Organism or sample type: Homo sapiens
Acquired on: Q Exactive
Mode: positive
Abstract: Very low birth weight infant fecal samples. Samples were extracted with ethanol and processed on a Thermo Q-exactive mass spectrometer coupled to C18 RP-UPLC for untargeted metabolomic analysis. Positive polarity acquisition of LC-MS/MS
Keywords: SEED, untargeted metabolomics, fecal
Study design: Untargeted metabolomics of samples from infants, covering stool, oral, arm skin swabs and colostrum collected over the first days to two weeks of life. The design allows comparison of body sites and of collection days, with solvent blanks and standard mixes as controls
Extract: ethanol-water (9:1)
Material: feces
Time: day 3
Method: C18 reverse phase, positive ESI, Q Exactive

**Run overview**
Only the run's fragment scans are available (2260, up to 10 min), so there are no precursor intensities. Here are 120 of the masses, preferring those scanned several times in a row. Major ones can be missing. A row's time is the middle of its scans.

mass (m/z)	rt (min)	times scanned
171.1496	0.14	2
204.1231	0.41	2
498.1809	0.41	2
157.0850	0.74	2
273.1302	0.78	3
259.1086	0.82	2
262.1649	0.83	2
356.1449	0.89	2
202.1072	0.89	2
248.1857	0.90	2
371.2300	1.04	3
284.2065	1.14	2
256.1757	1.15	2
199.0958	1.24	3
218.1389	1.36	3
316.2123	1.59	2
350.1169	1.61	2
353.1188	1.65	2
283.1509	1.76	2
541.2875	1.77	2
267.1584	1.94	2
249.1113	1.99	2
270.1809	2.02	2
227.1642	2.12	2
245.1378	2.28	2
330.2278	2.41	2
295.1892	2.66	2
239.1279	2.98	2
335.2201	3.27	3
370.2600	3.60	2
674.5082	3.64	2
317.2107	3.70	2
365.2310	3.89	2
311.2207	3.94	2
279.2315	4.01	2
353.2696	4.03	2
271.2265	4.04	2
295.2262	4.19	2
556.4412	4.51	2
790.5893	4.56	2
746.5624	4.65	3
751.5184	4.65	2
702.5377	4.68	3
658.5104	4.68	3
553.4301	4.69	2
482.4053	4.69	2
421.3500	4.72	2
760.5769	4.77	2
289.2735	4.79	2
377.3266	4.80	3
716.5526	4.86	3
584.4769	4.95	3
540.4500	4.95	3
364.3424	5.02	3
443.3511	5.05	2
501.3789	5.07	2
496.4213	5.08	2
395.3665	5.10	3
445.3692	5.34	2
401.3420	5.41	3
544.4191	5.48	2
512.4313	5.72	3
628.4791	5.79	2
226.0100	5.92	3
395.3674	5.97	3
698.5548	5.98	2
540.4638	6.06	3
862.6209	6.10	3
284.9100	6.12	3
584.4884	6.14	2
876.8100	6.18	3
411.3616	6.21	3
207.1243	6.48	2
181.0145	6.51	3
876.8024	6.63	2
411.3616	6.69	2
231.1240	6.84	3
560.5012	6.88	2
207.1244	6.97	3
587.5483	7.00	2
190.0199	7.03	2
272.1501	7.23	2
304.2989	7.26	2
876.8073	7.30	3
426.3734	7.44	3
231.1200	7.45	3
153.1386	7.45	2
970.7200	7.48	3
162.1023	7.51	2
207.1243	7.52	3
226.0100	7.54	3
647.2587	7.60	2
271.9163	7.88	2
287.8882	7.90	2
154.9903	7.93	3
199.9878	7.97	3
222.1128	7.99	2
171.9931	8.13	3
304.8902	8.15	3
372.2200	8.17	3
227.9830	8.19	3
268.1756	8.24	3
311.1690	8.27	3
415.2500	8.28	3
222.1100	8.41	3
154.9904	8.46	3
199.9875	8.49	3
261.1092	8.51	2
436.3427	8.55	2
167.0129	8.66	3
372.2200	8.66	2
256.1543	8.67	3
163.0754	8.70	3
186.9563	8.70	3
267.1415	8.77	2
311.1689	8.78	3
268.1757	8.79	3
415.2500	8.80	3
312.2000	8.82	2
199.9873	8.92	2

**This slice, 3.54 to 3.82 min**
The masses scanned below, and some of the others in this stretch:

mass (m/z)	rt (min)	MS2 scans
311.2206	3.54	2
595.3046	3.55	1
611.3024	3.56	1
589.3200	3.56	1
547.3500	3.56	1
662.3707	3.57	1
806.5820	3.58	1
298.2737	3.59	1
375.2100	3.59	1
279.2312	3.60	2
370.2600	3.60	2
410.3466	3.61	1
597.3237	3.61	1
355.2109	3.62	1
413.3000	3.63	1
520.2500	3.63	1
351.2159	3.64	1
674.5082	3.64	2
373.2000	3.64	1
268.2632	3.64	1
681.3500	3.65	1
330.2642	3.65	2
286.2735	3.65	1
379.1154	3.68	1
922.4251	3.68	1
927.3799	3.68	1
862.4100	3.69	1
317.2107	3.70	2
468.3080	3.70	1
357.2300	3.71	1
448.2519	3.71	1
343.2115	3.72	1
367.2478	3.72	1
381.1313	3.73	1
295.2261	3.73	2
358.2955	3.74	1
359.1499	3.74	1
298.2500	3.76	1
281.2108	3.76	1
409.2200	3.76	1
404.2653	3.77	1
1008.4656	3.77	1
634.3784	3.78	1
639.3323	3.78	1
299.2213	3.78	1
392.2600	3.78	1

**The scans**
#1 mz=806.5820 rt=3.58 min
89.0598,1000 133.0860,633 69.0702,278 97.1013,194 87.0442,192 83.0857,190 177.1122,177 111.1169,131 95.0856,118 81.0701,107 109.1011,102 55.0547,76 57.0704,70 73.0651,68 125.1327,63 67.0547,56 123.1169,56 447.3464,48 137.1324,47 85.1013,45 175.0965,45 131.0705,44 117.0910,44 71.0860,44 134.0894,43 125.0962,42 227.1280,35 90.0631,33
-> Tentatively CCCCCCCCCCCOCCOCCOCCOCCOCCOCCOCCOCCOCCOCCOCCOCCOCCOCCO or a related isomer (C39H80O15, [M+NH4]+). (p = 0.51).
Annotated peaks: 55.0547: C4H7+ | 57.0704: C4H9+ | 67.0547: C5H7+ | 69.0702: C5H9+ | 71.0860: C5H11+ | 73.0651: C4H9O+ | 81.0701: C6H9+ | 83.0857: C6H11+ | 85.1013: C6H13+ | 87.0442: C4H7O2+ | 89.0598: C4H9O2+ | 95.0856: C7H11+ | 97.1013: C7H13+ | 109.1011: C8H13+ | 111.1169: C8H15+ | 117.0910: C6H13O2+ | 123.1169: C9H15+ | 125.0962: C8H13O+ | 125.1327: C9H17+ | 131.0705: C6H11O3+ | 133.0860: C6H13O3+ | 137.1324: C10H17+ | 175.0965: C8H15O4+ | 177.1122: C8H17O4+

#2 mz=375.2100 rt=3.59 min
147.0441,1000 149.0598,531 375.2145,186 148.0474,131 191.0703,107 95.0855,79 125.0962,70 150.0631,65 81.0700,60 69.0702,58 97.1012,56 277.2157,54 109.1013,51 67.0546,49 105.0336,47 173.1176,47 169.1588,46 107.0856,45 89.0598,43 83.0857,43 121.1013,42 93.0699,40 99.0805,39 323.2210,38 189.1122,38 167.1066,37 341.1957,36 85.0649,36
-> Small ions: 109.1013 C8H13+, 97.1012 C7H13+, 95.0855 C7H11+, 81.0700 C6H9+, 69.0702 C5H9+.

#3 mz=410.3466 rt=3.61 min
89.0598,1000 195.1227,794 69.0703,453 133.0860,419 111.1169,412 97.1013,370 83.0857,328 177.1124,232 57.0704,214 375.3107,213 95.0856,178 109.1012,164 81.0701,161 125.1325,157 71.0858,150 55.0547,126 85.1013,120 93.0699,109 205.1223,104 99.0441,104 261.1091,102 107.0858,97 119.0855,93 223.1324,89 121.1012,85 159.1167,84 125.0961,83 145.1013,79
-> Likely formula C21H44O6 ([M+NH4]+, ion C21H48NO6+). (p = 0.93).
Annotated peaks: 55.0547: C4H7+ | 57.0704: C4H9+ | 69.0703: C5H9+ | 71.0858: C5H11+ | 81.0701: C6H9+ | 83.0857: C6H11+ | 85.1013: C6H13+ | 93.0699: C7H9+ | 95.0856: C7H11+ | 97.1013: C7H13+ | 99.0441: C5H7O2+ | 107.0858: C8H11+ | 109.1012: C8H13+ | 111.1169: C8H15+ | 119.0855: C9H11+ | 121.1012: C9H13+ | 125.0961: C8H13O+ | 125.1325: C9H17+ | 145.1013: C11H13+ | 159.1167: C12H15+ | 195.1227: C8H19O5+ | 375.3107: C21H43O5+ loss of H2O + NH3

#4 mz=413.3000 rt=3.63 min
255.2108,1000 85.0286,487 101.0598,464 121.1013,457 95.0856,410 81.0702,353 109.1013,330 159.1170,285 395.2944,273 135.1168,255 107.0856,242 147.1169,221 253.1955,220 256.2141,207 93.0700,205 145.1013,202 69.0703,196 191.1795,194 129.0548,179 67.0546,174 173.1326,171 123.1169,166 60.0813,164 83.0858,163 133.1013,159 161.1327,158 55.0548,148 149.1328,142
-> Candidate ion formulas, none certain: C22H41N2O5+ 0.25. Small ions: 173.1326 C13H17+, 161.1327 C12H17+, 159.1170 C12H15+, 149.1328 C11H17+, 147.1169 C11H15+, 145.1013 C11H13+, 135.1168 C10H15+, 133.1013 C10H13+, 123.1169 C9H15+, 121.1013 C9H13+, 109.1013 C8H13+, 107.0856 C8H11+, 95.0856 C7H11+, 93.0700 C7H9+, 85.0286 C4H5O2+, 83.0858 C6H11+, 81.0702 C6H9+, 69.0703 C5H9+, 67.0546 C5H7+, 60.0813 C3H10N+, 55.0548 C4H7+.

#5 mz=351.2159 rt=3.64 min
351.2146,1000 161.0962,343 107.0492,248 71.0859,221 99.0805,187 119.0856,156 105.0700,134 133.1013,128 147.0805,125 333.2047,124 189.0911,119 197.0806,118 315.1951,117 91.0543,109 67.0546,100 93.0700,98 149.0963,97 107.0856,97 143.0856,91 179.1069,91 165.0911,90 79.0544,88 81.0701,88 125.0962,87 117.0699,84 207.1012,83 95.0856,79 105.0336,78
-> Ion formula C20H31O5+; adduct and structure open. (p = 1.00).
Annotated peaks: 67.0546: C5H7+ | 71.0859: C5H11+ | 79.0544: C6H7+ | 81.0701: C6H9+ | 91.0543: C7H7+ | 93.0700: C7H9+ | 95.0856: C7H11+ | 99.0805: C6H11O+ | 105.0336: C7H5O+ | 105.0700: C8H9+ | 107.0492: C7H7O+ | 107.0856: C8H11+ | 117.0699: C9H9+ | 119.0856: C9H11+ | 125.0962: C8H13O+ | 133.1013: C10H13+ | 143.0856: C11H11+ | 147.0805: C10H11O+ | 149.0963: C10H13O+ | 161.0962: C11H13O+ | 165.0911: C10H13O2+ | 179.1069: C11H15O2+ | 189.0911: C12H13O2+ | 197.0806: C10H13O4+ | 207.1012: C12H15O3+ | 315.1951: C20H27O3+ loss of 2 H2O | 333.2047: C20H29O4+ loss of H2O | 351.2146: C20H31O5+ precursor

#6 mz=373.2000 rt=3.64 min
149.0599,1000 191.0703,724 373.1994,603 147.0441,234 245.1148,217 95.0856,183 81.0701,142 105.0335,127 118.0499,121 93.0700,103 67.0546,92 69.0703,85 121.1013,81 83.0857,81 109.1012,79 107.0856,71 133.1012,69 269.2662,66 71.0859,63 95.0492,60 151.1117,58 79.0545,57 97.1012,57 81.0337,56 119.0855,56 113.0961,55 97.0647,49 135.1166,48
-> Best ion formula, uncertain: C20H30NaO5+. This ion alone may not settle the call. (p = 0.66).
Annotated peaks: 67.0546: C5H7+ | 69.0703: C5H9+ | 71.0859: C5H11+ | 79.0545: C6H7+ | 81.0337: C5H5O+ | 81.0701: C6H9+ | 83.0857: C6H11+ | 93.0700: C7H9+ | 95.0492: C6H7O+ | 95.0856: C7H11+ | 97.0647: C6H9O+ | 97.1012: C7H13+ | 105.0335: C7H5O+ | 107.0856: C8H11+ | 109.1012: C8H13+ | 113.0961: C7H13O+ | 119.0855: C9H11+ | 121.1013: C9H13+ | 133.1012: C10H13+ | 135.1166: C10H15+ | 147.0441: C9H7O2+ | 149.0599: C9H9O2+ | 151.1117: C10H15O+ | 191.0703: C11H11O3+ | 245.1148: C13H18NaO3+ | 373.1994: C20H30NaO5+ precursor

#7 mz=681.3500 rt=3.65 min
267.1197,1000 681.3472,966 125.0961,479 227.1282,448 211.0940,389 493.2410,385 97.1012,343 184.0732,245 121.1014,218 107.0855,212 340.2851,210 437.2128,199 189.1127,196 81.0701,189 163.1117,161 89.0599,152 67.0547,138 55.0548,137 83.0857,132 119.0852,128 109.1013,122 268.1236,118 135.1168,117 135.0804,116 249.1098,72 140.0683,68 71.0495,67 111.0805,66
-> Small ions: 135.1168 C10H15+, 121.1014 C9H13+, 119.0852 C9H11+, 109.1013 C8H13+, 107.0855 C8H11+, 97.1012 C7H13+, 89.0599 C4H9O2+, 83.0857 C6H11+, 81.0701 C6H9+, 71.0495 C4H7O+, 67.0547 C5H7+, 55.0548 C4H7+.

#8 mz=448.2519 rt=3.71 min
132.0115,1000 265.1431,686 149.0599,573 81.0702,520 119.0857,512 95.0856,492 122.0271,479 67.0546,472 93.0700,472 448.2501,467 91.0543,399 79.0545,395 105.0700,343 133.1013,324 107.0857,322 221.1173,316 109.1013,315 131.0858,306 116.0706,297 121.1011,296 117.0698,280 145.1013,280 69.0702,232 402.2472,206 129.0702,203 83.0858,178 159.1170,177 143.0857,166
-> Best ion formula, uncertain: C21H38NO9+. The call may need more than this one scan. (p = 0.54).
Annotated peaks: 67.0546: C5H7+ | 69.0702: C5H9+ | 79.0545: C6H7+ | 81.0702: C6H9+ | 83.0858: C6H11+ | 91.0543: C7H7+ | 93.0700: C7H9+ | 95.0856: C7H11+ | 105.0700: C8H9+ | 107.0857: C8H11+ | 109.1013: C8H13+ | 117.0698: C9H9+ | 119.0857: C9H11+ | 121.1011: C9H13+ | 129.0702: C10H9+ | 131.0858: C10H11+ | 133.1013: C10H13+ | 143.0857: C11H11+ | 145.1013: C11H13+ | 149.0599: C9H9O2+ | 159.1170: C12H15+ | 221.1173: C13H17O3+ | 402.2472: C20H36NO7+ loss of CH2O2 | 448.2501: C21H38NO9+ precursor

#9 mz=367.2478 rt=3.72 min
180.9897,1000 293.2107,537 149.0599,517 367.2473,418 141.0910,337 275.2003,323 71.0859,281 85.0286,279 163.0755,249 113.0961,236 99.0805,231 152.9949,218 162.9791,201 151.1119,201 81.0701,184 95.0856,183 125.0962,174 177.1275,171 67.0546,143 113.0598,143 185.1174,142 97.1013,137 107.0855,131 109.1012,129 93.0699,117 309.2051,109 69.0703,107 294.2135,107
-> Likely formula C21H34O5 ([M+H]+, ion C21H35O5+). This scan alone may not settle the call. (p = 0.78).
Annotated peaks: 67.0546: C5H7+ | 69.0703: C5H9+ | 71.0859: C5H11+ | 81.0701: C6H9+ | 85.0286: C4H5O2+ | 93.0699: C7H9+ | 95.0856: C7H11+ | 97.1013: C7H13+ | 99.0805: C6H11O+ | 107.0855: C8H11+ | 109.1012: C8H13+ | 113.0598: C6H9O2+ | 113.0961: C7H13O+ | 125.0962: C8H13O+ | 141.0910: C8H13O2+ | 149.0599: C9H9O2+ | 151.1119: C10H15O+ | 163.0755: C10H11O2+ | 177.1275: C12H17O+ | 185.1174: C10H17O3+ | 275.2003: C18H27O2+ loss of C3H8O3 | 293.2107: C18H29O3+ loss of C3H6O2 | 309.2051: C18H29O4+ loss of C3H6O | 367.2473: C21H35O5+ precursor

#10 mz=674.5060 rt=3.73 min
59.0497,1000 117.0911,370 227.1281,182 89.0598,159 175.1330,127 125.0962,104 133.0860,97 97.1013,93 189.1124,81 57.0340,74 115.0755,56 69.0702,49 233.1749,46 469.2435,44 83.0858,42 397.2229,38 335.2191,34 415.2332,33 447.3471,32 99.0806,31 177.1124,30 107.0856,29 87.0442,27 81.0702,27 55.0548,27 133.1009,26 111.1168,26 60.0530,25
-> Likely PPG (11), CC(O)COC(C)COC(C)COC(C)COC(C)COC(C)COC(C)COC(C)COC(C)COC(C)COC(C)CO (C33H68O12, [M+NH4]+). (p = 0.88). Class: Organooxygen compounds.
Annotated peaks: 57.0340: C3H5O+ | 59.0497: C3H7O+ | 69.0702: C5H9+ | 83.0858: C6H11+ | 89.0598: C4H9O2+ (piece *COC(C)CO) | 97.1013: C7H13+ | 115.0755: C6H11O2+ | 117.0911: C6H13O2+ | 125.0962: C8H13O+ | 133.0860: C6H13O3+ | 175.1330: C9H19O3+ | 189.1124: C9H17O4+ | 227.1281: C12H19O4+ | 233.1749: C12H25O4+
Structure candidates for C33H68O12 [M+NH4]+, most likely first: 88% PPG (11), CC(O)COC(C)COC(C)COC(C)COC(C)COC(C)COC(C)COC(C)COC(C)COC(C)COC(C)CO | 12% something else

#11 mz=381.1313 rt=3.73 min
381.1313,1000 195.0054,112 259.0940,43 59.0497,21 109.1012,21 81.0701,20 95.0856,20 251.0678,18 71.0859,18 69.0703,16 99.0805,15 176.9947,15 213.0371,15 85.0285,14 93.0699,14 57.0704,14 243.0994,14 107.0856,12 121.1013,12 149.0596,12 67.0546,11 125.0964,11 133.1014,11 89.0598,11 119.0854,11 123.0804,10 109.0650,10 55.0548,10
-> Likely formula C20H22O6 ([M+Na]+, ion C20H22NaO6+). (p = 0.78).
Annotated peaks: 55.0548: C4H7+ | 57.0704: C4H9+ | 59.0497: C3H7O+ | 67.0546: C5H7+ | 69.0703: C5H9+ | 71.0859: C5H11+ | 81.0701: C6H9+ | 85.0285: C4H5O2+ | 89.0598: C4H9O2+ | 93.0699: C7H9+ | 95.0856: C7H11+ | 99.0805: C6H11O+ | 107.0856: C8H11+ | 109.0650: C7H9O+ | 109.1012: C8H13+ | 119.0854: C9H11+ | 121.1013: C9H13+ | 123.0804: C8H11O+ | 125.0964: C8H13O+ | 133.1014: C10H13+ | 149.0596: C9H9O2+ | 213.0371: C7H10NaO6+ | 243.0994: C13H16NaO3+ | 251.0678: C14H12NaO3+ | 259.0940: C13H16NaO4+ | 381.1313: C20H22NaO6+ precursor
Structure candidates for C20H22O6 [M+Na]+, most likely first: 26% Triethylene glycol dibenzoate, O=C(OCCOCCOCCOC(=O)c1ccccc1)c1ccccc1 | 3% O=Cc1ccccc1OCCOCCOCCOc1ccccc1C=O | 71% something else

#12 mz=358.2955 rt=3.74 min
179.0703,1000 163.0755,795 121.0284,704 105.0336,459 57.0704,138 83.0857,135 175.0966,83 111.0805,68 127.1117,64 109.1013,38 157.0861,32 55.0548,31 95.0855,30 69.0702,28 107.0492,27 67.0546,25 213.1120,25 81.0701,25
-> Best ion formula, uncertain: C20H40NO4+. This scan alone may not settle the call. (p = 0.74).
Annotated peaks: 57.0704: C4H9+ | 83.0857: C6H11+ | 105.0336: C7H5O+ | 111.0805: C7H11O+ | 121.0284: C7H5O2+ | 127.1117: C8H15O+ | 163.0755: C10H11O2+ | 175.0966: C8H15O4+

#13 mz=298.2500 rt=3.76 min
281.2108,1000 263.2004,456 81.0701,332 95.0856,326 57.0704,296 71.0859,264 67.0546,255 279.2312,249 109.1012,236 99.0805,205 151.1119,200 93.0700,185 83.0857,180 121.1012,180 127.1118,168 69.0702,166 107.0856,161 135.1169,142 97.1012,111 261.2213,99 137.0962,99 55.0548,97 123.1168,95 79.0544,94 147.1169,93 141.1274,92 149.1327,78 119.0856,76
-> Candidate ion formulas, none certain: C16H32N3O2+ 0.11. Small ions: 149.1327 C11H17+, 147.1169 C11H15+, 135.1169 C10H15+, 123.1168 C9H15+, 121.1012 C9H13+, 119.0856 C9H11+, 109.1012 C8H13+, 107.0856 C8H11+, 97.1012 C7H13+, 95.0856 C7H11+, 93.0700 C7H9+, 83.0857 C6H11+, 81.0701 C6H9+, 79.0544 C6H7+, 71.0859 C5H11+, 69.0702 C5H9+, 67.0546 C5H7+, 57.0704 C4H9+, 55.0548 C4H7+.

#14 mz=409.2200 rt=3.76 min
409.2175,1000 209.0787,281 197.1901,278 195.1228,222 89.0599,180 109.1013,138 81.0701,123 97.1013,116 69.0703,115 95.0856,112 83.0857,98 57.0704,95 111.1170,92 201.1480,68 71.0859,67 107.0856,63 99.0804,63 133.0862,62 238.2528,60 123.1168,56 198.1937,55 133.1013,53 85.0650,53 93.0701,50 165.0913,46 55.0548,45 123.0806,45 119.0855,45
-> Small ions: 133.1013 C10H13+, 123.1168 C9H15+, 119.0855 C9H11+, 111.1170 C8H15+, 109.1013 C8H13+, 107.0856 C8H11+, 97.1013 C7H13+, 95.0856 C7H11+, 93.0701 C7H9+, 89.0599 C4H9O2+, 83.0857 C6H11+, 81.0701 C6H9+, 71.0859 C5H11+, 69.0703 C5H9+, 57.0704 C4H9+, 55.0548 C4H7+.

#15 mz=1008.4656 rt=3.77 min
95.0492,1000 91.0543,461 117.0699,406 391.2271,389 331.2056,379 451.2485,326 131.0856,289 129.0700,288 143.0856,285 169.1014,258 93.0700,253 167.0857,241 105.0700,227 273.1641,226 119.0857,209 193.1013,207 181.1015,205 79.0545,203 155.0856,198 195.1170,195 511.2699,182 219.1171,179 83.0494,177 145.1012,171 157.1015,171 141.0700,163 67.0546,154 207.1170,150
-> Small ions: 169.1014 C13H13+, 157.1015 C12H13+, 155.0856 C12H11+, 145.1012 C11H13+, 143.0856 C11H11+, 141.0700 C11H9+, 131.0856 C10H11+, 129.0700 C10H9+, 119.0857 C9H11+, 117.0699 C9H9+, 105.0700 C8H9+, 93.0700 C7H9+, 91.0543 C7H7+, 79.0545 C6H7+, 67.0546 C5H7+.

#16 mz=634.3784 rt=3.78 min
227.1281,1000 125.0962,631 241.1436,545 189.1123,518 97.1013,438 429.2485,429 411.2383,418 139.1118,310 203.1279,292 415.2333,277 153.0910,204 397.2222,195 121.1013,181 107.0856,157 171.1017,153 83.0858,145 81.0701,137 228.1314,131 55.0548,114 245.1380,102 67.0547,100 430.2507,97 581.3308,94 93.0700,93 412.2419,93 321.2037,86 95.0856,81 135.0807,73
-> Best ion formula, uncertain: C31H56NO12+.
Annotated peaks: 55.0548: C4H7+ | 67.0547: C5H7+ | 81.0701: C6H9+ | 83.0858: C6H11+ | 93.0700: C7H9+ | 95.0856: C7H11+ | 97.1013: C7H13+ | 107.0856: C8H11+ | 121.1013: C9H13+ | 125.0962: C8H13O+ | 135.0807: C9H11O+ | 139.1118: C9H15O+ | 153.0910: C9H13O2+ | 171.1017: C9H15O3+ | 189.1123: C9H17O4+ | 203.1279: C10H19O4+ | 227.1281: C12H19O4+ | 241.1436: C13H21O4+ | 245.1380: C12H21O5+ | 397.2222: C21H33O7+ | 411.2383: C22H35O7+ | 415.2333: C21H35O8+ | 429.2485: C22H37O8+ | 581.3308: C31H49O10+ loss of 2 H2O + NH3

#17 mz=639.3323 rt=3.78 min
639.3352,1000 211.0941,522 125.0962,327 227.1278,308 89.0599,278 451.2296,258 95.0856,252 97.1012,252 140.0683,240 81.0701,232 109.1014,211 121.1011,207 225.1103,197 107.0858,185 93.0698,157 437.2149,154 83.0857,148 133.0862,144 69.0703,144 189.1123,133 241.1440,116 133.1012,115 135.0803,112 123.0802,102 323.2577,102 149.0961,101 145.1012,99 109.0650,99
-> Best ion formula, uncertain: C31H52NaO12+.
Annotated peaks: 69.0703: C5H9+ | 81.0701: C6H9+ | 83.0857: C6H11+ | 89.0599: C4H9O2+ | 93.0698: C7H9+ | 95.0856: C7H11+ | 97.1012: C7H13+ | 107.0858: C8H11+ | 109.0650: C7H9O+ | 109.1014: C8H13+ | 121.1011: C9H13+ | 123.0802: C8H11O+ | 125.0962: C8H13O+ | 133.0862: C6H13O3+ | 133.1012: C10H13+ | 135.0803: C9H11O+ | 145.1012: C11H13+ | 149.0961: C10H13O+ | 189.1123: C9H17O4+ | 211.0941: C9H16NaO4+ | 225.1103: C10H18NaO4+ | 227.1278: C12H19O4+ | 241.1440: C13H21O4+ | 451.2296: C22H36NaO8+ | 639.3352: C31H52NaO12+ precursor

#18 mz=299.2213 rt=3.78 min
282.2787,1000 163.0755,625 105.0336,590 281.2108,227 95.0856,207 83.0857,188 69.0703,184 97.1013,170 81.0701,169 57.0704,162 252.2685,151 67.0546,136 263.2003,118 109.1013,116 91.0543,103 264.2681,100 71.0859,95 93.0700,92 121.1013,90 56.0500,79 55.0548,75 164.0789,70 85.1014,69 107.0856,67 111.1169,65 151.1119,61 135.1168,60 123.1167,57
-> Likely formula C17H30O4 ([M+H]+, ion C17H31O4+). (p = 0.83).
Annotated peaks: 55.0548: C4H7+ | 57.0704: C4H9+ | 67.0546: C5H7+ | 69.0703: C5H9+ | 71.0859: C5H11+ | 81.0701: C6H9+ | 83.0857: C6H11+ | 85.1014: C6H13+ | 91.0543: C7H7+ | 93.0700: C7H9+ | 95.0856: C7H11+ | 97.1013: C7H13+ | 105.0336: C7H5O+ | 107.0856: C8H11+ | 109.1013: C8H13+ | 111.1169: C8H15+ | 121.1013: C9H13+ | 123.1167: C9H15+ | 135.1168: C10H15+ | 151.1119: C10H15O+ | 163.0755: C10H11O2+ | 263.2003: C17H27O2+ loss of 2 H2O | 281.2108: C17H29O3+ loss of H2O

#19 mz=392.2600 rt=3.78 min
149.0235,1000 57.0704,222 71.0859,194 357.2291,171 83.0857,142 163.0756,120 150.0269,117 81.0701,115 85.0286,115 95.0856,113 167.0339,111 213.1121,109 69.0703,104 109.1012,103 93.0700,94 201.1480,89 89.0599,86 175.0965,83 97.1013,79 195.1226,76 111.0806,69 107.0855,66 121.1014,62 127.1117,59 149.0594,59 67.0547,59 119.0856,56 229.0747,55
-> Small ions: 121.1014 C9H13+, 119.0856 C9H11+, 109.1012 C8H13+, 107.0855 C8H11+, 97.1013 C7H13+, 95.0856 C7H11+, 93.0700 C7H9+, 89.0599 C4H9O2+, 85.0286 C4H5O2+, 83.0857 C6H11+, 81.0701 C6H9+, 71.0859 C5H11+, 69.0703 C5H9+, 67.0547 C5H7+, 57.0704 C4H9+.

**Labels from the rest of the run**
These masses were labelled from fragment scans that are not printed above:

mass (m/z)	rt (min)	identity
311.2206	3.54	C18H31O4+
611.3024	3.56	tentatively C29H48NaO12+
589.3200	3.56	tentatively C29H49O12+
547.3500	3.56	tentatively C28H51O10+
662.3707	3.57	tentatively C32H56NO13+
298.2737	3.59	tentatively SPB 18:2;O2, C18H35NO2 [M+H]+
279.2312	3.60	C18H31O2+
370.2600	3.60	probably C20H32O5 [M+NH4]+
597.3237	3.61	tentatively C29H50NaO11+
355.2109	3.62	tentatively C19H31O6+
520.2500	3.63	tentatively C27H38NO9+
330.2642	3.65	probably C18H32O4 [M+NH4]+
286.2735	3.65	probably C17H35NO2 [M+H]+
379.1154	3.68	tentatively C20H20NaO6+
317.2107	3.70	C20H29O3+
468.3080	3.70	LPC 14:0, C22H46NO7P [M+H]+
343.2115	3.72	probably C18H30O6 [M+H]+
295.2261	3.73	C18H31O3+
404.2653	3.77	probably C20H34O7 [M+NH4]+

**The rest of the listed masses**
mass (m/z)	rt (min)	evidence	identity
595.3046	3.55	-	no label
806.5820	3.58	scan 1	tentatively CCCCCCCCCCCOCCOCCOCCOCCOCCOCCOCCOCCOCCOCCOCCOCCOCCOCCO or an isomer, C39H80O15 [M+NH4]+, usually a lab contaminant
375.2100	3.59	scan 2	no label
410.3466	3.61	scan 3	probably C21H44O6 [M+NH4]+, in a PEG-type series, so probably a contaminant
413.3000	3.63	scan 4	no label
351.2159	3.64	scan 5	C20H31O5+
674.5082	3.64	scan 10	likely PPG (11), C33H68O12 [M+NH4]+, usually a lab contaminant
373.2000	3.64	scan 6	tentatively C20H30NaO5+
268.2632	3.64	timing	probably [M+H-H2O]+ of the molecule that gives 286.2735 (C17H35NO2)
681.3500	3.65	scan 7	no label
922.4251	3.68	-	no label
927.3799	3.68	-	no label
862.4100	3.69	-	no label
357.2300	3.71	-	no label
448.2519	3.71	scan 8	tentatively C21H38NO9+
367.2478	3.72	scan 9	probably C21H34O5 [M+H]+
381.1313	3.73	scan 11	probably C20H22O6 [M+Na]+
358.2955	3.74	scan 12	tentatively C20H40NO4+
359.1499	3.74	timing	probably [M+H]+ of the molecule that gives 381.1313 (C20H22O6)
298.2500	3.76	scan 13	no label
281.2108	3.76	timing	probably [M+H-H2O]+ of the molecule that gives 299.2213 (C17H30O4)
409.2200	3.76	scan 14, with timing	probably [M+Na]+ of the molecule that gives 404.2653 (C20H34O7)
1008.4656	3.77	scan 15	no label
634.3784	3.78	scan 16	tentatively C31H56NO12+
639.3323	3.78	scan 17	tentatively C31H52NaO12+
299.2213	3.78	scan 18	probably C17H30O4 [M+H]+
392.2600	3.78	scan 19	no label

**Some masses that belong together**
- At 3.65 min, 2 masses probably come from one molecule, C17H35NO2: 286.2735 [M+H]+ and 268.2632 [M+H-H2O]+.
- At 3.73 min, 2 masses probably come from one molecule, C20H22O6: 381.1313 [M+Na]+ and 359.1499 [M+H]+.
- At 3.77 min, 2 masses probably come from one molecule, C20H34O7: 404.2653 [M+NH4]+ and 409.2200 [M+Na]+.
- At 3.78 min, 2 masses probably come from one molecule, C17H30O4: 299.2213 [M+H]+ and 281.2108 [M+H-H2O]+.